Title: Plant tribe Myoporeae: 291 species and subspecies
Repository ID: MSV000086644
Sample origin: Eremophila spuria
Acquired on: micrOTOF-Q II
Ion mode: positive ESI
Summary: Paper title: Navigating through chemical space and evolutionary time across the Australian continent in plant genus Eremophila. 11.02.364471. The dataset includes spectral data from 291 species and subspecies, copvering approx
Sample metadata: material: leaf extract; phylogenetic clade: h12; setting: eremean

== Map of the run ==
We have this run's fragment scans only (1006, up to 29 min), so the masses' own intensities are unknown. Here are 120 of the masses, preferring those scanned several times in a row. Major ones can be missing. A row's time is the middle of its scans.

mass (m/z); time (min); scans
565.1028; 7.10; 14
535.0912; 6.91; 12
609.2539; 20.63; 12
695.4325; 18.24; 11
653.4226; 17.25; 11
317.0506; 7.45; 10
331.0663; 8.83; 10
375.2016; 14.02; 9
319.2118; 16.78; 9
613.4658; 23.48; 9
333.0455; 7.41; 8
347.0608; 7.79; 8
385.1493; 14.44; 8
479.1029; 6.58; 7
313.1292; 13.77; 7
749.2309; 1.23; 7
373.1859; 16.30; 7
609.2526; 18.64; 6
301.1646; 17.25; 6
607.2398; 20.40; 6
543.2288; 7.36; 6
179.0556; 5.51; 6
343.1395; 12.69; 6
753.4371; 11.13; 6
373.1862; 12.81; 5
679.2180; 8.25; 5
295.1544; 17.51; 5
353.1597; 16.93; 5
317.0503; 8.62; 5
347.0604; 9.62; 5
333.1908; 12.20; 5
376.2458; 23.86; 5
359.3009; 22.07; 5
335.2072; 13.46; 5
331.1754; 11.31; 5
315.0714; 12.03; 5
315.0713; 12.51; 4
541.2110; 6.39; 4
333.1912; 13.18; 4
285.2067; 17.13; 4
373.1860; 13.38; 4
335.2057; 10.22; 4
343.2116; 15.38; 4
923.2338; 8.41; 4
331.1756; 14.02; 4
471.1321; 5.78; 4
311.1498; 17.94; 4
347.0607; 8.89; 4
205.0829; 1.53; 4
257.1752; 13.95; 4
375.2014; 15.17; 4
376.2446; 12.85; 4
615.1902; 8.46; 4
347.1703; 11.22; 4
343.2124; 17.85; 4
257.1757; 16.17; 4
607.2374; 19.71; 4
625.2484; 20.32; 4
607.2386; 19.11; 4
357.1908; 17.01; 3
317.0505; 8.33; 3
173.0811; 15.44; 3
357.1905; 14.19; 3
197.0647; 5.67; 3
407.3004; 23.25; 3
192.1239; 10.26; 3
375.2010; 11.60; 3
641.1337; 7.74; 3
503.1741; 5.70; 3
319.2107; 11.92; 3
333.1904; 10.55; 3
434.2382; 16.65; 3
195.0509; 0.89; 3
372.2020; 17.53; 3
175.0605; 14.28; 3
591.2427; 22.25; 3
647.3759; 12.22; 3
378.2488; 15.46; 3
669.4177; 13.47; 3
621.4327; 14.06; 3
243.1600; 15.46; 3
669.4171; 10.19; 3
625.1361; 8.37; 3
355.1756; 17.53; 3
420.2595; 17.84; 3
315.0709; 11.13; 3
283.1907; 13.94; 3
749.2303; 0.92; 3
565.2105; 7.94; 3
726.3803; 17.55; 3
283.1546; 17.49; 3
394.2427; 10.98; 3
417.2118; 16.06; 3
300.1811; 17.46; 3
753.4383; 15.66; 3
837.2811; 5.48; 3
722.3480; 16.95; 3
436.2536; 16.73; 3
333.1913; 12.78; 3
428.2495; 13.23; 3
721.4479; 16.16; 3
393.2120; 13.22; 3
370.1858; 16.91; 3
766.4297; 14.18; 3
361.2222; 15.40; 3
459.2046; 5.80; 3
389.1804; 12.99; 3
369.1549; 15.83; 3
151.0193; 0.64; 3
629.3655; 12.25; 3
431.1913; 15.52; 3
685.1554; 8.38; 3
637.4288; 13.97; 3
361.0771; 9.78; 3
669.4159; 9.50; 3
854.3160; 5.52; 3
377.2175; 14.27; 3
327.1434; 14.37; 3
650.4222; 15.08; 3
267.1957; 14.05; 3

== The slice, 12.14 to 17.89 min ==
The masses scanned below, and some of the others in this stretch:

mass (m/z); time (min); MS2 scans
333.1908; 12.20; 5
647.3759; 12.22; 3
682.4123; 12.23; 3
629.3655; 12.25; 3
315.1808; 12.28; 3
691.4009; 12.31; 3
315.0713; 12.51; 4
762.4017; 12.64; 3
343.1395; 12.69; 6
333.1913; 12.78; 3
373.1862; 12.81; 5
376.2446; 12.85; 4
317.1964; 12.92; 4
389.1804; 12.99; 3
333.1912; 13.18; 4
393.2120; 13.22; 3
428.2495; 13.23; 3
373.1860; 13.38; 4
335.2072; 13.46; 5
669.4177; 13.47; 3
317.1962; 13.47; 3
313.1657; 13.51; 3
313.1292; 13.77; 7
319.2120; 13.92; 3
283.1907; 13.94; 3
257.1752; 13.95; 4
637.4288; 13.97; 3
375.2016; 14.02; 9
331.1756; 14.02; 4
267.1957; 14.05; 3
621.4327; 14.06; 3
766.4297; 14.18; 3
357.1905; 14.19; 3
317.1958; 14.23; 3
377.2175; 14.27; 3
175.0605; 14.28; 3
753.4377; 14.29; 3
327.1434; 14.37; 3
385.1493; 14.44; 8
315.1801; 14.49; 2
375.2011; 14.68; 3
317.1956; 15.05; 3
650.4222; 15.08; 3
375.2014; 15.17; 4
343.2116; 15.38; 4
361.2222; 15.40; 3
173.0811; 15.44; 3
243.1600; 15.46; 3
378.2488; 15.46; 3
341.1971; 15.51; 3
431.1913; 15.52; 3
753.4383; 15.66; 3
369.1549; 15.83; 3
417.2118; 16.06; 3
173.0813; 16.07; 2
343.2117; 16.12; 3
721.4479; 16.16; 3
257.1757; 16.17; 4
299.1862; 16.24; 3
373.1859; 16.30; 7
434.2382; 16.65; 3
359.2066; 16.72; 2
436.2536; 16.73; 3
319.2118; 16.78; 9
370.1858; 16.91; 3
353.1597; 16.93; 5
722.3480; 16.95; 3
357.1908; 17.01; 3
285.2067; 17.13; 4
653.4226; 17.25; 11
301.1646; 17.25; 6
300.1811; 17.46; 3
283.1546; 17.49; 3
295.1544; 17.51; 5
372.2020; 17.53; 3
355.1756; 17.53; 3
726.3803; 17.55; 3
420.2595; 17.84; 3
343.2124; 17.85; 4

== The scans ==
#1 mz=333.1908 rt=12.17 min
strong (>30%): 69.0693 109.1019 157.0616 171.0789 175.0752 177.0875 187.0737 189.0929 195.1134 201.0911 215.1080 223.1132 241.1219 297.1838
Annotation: Reads as calcium adduct ion (CaC15H33O5+).

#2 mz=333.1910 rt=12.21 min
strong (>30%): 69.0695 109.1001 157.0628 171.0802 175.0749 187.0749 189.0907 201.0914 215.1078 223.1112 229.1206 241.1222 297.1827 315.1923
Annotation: Reads as calcium adduct ion (CaC15H33O5+).

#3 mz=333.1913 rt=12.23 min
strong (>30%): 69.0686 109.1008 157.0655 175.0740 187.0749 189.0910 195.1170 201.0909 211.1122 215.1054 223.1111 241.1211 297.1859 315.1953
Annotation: Reads as calcium adduct ion (CaC15H33O5+).

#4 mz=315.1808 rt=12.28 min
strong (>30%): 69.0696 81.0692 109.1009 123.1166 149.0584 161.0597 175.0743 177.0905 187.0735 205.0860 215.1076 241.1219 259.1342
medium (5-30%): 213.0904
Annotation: Reads as calcium adduct ion (CaC15H31O4+).

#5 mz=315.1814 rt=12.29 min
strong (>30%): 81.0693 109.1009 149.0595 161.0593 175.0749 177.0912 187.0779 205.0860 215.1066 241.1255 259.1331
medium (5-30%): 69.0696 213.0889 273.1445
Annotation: Reads as calcium adduct ion (CaC15H31O4+).

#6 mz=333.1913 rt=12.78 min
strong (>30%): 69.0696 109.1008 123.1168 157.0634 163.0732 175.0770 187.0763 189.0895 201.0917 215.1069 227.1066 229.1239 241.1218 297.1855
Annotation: Reads as calcium adduct ion (CaC15H33O5+).

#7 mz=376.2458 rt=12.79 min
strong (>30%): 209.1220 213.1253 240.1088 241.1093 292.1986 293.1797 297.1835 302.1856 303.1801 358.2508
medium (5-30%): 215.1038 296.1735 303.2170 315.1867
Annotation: Ion formula probably C22H34NO4+. A better scan would help confirm this.

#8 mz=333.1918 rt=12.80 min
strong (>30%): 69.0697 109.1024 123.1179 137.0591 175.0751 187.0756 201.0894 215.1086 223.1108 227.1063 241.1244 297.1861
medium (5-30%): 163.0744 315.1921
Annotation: Reads as calcium adduct ion (CaC15H33O5+).

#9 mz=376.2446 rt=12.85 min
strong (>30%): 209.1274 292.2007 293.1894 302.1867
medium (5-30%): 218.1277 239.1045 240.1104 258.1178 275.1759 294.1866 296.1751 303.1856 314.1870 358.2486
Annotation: Ion formula probably C22H34NO4+. A better scan would help confirm this.
Fragment ions:
- 275.1759 C21H23+
- 293.1894 C21H25O+
- 294.1866 C20H24NO+

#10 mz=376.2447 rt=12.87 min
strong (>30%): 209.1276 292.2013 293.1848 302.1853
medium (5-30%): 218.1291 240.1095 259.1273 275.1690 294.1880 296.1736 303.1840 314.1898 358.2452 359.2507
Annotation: Ion formula probably C22H34NO4+. A better scan would help confirm this.

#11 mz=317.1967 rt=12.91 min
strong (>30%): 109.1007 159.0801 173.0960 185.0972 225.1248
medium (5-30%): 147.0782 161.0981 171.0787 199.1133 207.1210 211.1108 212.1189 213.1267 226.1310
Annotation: Reads as calcium adduct ion (CaC13H31N3O3+).

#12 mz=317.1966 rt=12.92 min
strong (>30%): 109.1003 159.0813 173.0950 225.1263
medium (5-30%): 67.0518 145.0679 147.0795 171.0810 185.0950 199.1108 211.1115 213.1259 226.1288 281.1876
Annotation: Reads as calcium adduct ion (CaC13H31N3O3+).

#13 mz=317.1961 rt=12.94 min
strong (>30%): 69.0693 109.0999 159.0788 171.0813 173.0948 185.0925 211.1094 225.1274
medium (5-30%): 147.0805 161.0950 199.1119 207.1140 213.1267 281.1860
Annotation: Reads as calcium adduct ion (CaC13H31N3O3+).

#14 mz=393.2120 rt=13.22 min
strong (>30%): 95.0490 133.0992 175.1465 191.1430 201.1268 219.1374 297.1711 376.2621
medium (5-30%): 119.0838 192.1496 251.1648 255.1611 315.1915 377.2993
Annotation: Ion formula probably C24H29N2O3+. The call may need more than this one scan.
Candidates for C24H28N2O3 [M+H]+, with the chance of each:
- 38% Alternarizine A, CC(C)=CCOc1ccc(CC2NC(=O)C(Cc3ccccc3)N(C)C2=O)cc1
- 62% none of these
Fragment ions:
- 95.0490 C6H7O+
- 119.0838 C9H11+
- 133.0992 C10H13+
- 175.1465 C13H19+
- 191.1430 C13H19O+
- 201.1268 C14H17O+
- 219.1374 C14H19O2+
- 251.1648 C15H23O3+
- 315.1915 C20H27O3+

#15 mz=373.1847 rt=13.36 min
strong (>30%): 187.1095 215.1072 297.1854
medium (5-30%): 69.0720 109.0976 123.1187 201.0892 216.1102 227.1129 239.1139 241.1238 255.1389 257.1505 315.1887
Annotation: Ion formula probably C22H29O3S+.
Candidates for C22H28O3S [M+H]+, with the chance of each:
- 38% CC(=O)Oc1ccc2c(c1)CCC1C2CCC2(C)C(SC(C)=O)CCC12
- 62% none of these
Fragment ions:
- 187.1095 C13H15O+
- 201.0892 C13H13O2+
- 257.1505 C17H21O2+

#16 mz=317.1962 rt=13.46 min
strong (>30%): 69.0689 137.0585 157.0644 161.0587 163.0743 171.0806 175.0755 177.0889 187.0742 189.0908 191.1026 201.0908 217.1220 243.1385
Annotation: Reads as calcium adduct ion (CaC17H29N2O+).

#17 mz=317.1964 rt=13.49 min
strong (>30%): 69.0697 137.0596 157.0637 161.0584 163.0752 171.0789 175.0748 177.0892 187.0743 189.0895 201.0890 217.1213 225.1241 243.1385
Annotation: Reads as calcium adduct ion (CaC11H32N3O3Na+).

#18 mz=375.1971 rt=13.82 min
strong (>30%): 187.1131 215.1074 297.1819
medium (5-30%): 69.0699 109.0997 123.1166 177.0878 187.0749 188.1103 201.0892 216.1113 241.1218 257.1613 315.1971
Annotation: Reads as calcium adduct ion (CaC18H34NO3Na+).

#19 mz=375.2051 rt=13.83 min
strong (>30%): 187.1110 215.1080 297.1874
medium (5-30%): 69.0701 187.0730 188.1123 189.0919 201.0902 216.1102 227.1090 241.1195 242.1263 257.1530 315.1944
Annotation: Reads as calcium adduct ion (CaC18H34NO3Na+).

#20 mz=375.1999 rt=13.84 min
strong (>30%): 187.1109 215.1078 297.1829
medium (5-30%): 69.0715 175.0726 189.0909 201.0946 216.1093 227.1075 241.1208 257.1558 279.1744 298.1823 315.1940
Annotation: Reads as calcium adduct ion (CaC18H34NO3Na+).

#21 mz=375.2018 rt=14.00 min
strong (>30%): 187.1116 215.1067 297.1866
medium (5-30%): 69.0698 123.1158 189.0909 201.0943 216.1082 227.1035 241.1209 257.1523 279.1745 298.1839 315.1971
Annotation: Reads as calcium adduct ion (CaC18H34NO3Na+).

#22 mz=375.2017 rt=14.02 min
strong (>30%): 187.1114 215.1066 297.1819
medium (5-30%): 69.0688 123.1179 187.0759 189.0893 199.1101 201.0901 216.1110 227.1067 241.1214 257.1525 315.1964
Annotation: Reads as calcium adduct ion (CaC18H34NO3Na+).

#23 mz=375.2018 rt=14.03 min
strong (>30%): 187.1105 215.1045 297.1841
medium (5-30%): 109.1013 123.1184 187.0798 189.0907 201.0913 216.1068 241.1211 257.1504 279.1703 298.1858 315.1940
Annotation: Reads as calcium adduct ion (CaC18H34NO3Na+).

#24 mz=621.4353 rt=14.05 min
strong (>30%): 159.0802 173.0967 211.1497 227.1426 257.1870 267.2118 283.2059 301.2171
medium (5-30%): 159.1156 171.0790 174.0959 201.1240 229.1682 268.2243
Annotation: Ion formula probably C36H61O8+.
Fragment ions:
- 159.0802 C11H11O+
- 159.1156 C12H15+
- 171.0790 C12H11O+
- 173.0967 C12H13O+
- 211.1497 C16H19+
- 227.1426 C16H19O+
- 257.1870 C18H25O+
- 267.2118 C20H27+
- 283.2059 C20H27O+
- 301.2171 C20H29O2+

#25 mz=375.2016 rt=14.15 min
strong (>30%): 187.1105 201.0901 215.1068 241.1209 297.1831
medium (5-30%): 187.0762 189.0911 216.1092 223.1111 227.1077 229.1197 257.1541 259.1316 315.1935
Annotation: Reads as calcium adduct ion (CaC18H34NO3Na+).

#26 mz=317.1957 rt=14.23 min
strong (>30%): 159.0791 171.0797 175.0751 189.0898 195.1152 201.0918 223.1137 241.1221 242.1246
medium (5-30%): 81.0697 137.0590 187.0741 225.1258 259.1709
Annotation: Reads as calcium adduct ion (CaC14H33N2OS+).

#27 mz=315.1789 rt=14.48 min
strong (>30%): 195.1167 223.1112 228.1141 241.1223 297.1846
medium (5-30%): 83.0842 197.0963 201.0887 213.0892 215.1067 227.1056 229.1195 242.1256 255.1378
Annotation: Reads as calcium adduct ion (CaC13H32O4Na+).

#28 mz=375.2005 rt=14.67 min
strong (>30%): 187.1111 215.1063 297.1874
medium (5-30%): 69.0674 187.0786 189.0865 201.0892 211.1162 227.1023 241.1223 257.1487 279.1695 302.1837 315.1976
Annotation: Reads as calcium adduct ion (CaC18H34NO3Na+).

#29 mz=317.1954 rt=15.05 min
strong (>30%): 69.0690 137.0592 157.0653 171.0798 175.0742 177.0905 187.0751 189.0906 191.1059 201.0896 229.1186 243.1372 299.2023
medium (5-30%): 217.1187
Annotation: Reads as calcium adduct ion (CaC11H32N3O3Na+).

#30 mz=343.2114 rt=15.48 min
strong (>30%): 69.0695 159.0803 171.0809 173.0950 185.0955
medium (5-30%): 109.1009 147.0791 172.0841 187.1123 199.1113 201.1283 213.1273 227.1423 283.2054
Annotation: Ion formula probably C18H31O6+. The call may need more than this one scan.
Fragment ions:
- 69.0695 C5H9+
- 109.1009 C8H13+
- 147.0791 C10H11O+
- 159.0803 C11H11O+
- 171.0809 C12H11O+
- 173.0950 C12H13O+
- 185.0955 C13H13O+
- 187.1123 C13H15O+
- 213.1273 C15H17O+
- 227.1423 C16H19O+

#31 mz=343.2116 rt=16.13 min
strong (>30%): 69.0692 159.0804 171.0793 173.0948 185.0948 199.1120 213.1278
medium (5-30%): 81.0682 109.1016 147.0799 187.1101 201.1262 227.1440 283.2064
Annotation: Ion formula probably C18H31O6+. The call may need more than this one scan.
Fragment ions:
- 69.0692 C5H9+
- 81.0682 C6H9+
- 109.1016 C8H13+
- 147.0799 C10H11O+
- 159.0804 C11H11O+
- 171.0793 C12H11O+
- 173.0948 C12H13O+
- 185.0948 C13H13O+
- 187.1101 C13H15O+
- 213.1278 C15H17O+
- 227.1440 C16H19O+

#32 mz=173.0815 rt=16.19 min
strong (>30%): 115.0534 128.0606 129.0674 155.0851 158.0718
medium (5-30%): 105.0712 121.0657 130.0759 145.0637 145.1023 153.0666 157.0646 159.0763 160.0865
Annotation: Ion formula probably C9H9N4+. The call may need more than this one scan. Some main peaks are unassigned, so the spectrum may be mixed.

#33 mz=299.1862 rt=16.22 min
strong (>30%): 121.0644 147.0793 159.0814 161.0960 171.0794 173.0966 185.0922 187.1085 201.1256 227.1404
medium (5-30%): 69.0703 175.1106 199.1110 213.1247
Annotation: Reads as calcium adduct ion (CaC13H32O3Na+).

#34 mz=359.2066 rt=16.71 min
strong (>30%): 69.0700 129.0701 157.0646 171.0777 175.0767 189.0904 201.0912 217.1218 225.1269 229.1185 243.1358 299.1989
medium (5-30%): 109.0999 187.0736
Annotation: Reads as calcium adduct ion (CaC17H35O5+).

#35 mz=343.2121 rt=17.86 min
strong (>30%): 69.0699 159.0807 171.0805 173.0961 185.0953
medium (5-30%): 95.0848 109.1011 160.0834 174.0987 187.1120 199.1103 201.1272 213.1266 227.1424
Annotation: Ion formula probably C18H31O6+. The call may need more than this one scan.
Fragment ions:
- 69.0699 C5H9+
- 95.0848 C7H11+
- 109.1011 C8H13+
- 159.0807 C11H11O+
- 171.0805 C12H11O+
- 173.0961 C12H13O+
- 185.0953 C13H13O+
- 187.1120 C13H15O+
- 213.1266 C15H17O+
- 227.1424 C16H19O+

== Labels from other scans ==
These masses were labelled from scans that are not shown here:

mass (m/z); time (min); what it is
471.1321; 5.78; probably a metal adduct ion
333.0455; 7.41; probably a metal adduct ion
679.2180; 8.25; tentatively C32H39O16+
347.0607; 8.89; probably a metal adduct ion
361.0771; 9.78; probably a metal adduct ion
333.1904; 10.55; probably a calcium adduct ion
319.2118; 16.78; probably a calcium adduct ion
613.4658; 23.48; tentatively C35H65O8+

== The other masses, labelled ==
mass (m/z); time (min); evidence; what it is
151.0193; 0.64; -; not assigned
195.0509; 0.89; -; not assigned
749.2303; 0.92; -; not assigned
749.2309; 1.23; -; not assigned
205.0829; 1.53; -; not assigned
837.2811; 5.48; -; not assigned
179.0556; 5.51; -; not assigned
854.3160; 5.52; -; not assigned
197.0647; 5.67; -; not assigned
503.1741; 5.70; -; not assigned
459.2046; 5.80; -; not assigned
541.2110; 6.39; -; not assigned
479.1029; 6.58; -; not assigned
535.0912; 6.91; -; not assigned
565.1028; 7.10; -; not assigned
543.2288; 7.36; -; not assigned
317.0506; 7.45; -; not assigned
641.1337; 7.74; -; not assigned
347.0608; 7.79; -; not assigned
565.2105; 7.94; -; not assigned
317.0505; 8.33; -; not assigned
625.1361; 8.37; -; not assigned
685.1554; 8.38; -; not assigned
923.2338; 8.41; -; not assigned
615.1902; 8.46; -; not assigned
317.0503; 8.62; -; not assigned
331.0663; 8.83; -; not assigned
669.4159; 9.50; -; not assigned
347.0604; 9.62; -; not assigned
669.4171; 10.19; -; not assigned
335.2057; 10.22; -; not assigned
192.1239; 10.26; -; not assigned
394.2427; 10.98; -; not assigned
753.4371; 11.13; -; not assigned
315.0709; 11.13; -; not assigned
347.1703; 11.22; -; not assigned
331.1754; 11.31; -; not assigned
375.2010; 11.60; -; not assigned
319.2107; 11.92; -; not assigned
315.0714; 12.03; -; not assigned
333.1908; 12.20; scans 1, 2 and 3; probably a calcium adduct ion
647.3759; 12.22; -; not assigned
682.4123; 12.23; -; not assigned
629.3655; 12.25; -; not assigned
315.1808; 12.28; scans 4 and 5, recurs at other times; probably a calcium adduct ion (perhaps background, or a peak's tail)
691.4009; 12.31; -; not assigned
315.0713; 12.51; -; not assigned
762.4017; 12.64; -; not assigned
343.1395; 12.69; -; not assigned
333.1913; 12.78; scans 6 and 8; probably a calcium adduct ion
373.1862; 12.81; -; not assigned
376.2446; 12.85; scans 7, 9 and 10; tentatively C22H34NO4+
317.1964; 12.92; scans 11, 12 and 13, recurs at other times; probably a calcium adduct ion (perhaps background, or a peak's tail)
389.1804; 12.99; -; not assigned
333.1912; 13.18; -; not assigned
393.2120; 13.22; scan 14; tentatively C24H29N2O3+
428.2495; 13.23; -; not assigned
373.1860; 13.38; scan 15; tentatively C22H29O3S+
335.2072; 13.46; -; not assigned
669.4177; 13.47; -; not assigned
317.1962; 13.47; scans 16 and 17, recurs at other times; probably a calcium adduct ion (perhaps background, or a peak's tail)
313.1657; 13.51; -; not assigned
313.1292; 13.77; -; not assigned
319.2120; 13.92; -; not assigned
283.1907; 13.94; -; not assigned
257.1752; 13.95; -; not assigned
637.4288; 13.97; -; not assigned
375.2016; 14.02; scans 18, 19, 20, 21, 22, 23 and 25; probably a calcium adduct ion
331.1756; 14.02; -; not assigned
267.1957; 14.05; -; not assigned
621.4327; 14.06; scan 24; tentatively C36H61O8+
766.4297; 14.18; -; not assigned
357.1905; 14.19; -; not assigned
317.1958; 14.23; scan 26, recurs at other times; probably a calcium adduct ion (perhaps background, or a peak's tail)
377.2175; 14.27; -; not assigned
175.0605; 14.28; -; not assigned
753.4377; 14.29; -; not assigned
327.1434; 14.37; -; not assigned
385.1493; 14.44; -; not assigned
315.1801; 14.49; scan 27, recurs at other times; probably a calcium adduct ion (perhaps background, or a peak's tail)
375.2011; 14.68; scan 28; probably a calcium adduct ion
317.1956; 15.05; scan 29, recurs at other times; probably a calcium adduct ion (perhaps background, or a peak's tail)
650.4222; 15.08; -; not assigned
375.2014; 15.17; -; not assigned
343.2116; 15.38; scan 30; tentatively C18H31O6+
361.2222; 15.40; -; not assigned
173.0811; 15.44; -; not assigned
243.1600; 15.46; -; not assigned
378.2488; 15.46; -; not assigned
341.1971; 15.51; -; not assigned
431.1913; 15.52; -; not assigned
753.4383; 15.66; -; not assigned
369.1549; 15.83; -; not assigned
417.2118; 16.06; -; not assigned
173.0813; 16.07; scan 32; tentatively C9H9N4+ (the spectrum may be mixed)
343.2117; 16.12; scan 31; tentatively C18H31O6+
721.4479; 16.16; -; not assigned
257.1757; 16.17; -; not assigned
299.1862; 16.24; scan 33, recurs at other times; probably a calcium adduct ion (perhaps background, or a peak's tail)
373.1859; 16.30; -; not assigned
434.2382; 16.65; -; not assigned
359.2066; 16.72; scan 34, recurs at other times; probably a calcium adduct ion (perhaps background, or a peak's tail)
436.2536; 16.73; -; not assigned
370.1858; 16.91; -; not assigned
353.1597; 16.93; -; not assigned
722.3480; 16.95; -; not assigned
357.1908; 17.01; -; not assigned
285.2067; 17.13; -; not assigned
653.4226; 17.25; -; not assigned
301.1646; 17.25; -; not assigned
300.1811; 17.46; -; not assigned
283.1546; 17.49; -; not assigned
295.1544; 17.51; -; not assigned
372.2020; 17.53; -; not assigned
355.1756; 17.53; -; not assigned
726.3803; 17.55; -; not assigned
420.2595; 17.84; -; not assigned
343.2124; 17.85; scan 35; tentatively C18H31O6+
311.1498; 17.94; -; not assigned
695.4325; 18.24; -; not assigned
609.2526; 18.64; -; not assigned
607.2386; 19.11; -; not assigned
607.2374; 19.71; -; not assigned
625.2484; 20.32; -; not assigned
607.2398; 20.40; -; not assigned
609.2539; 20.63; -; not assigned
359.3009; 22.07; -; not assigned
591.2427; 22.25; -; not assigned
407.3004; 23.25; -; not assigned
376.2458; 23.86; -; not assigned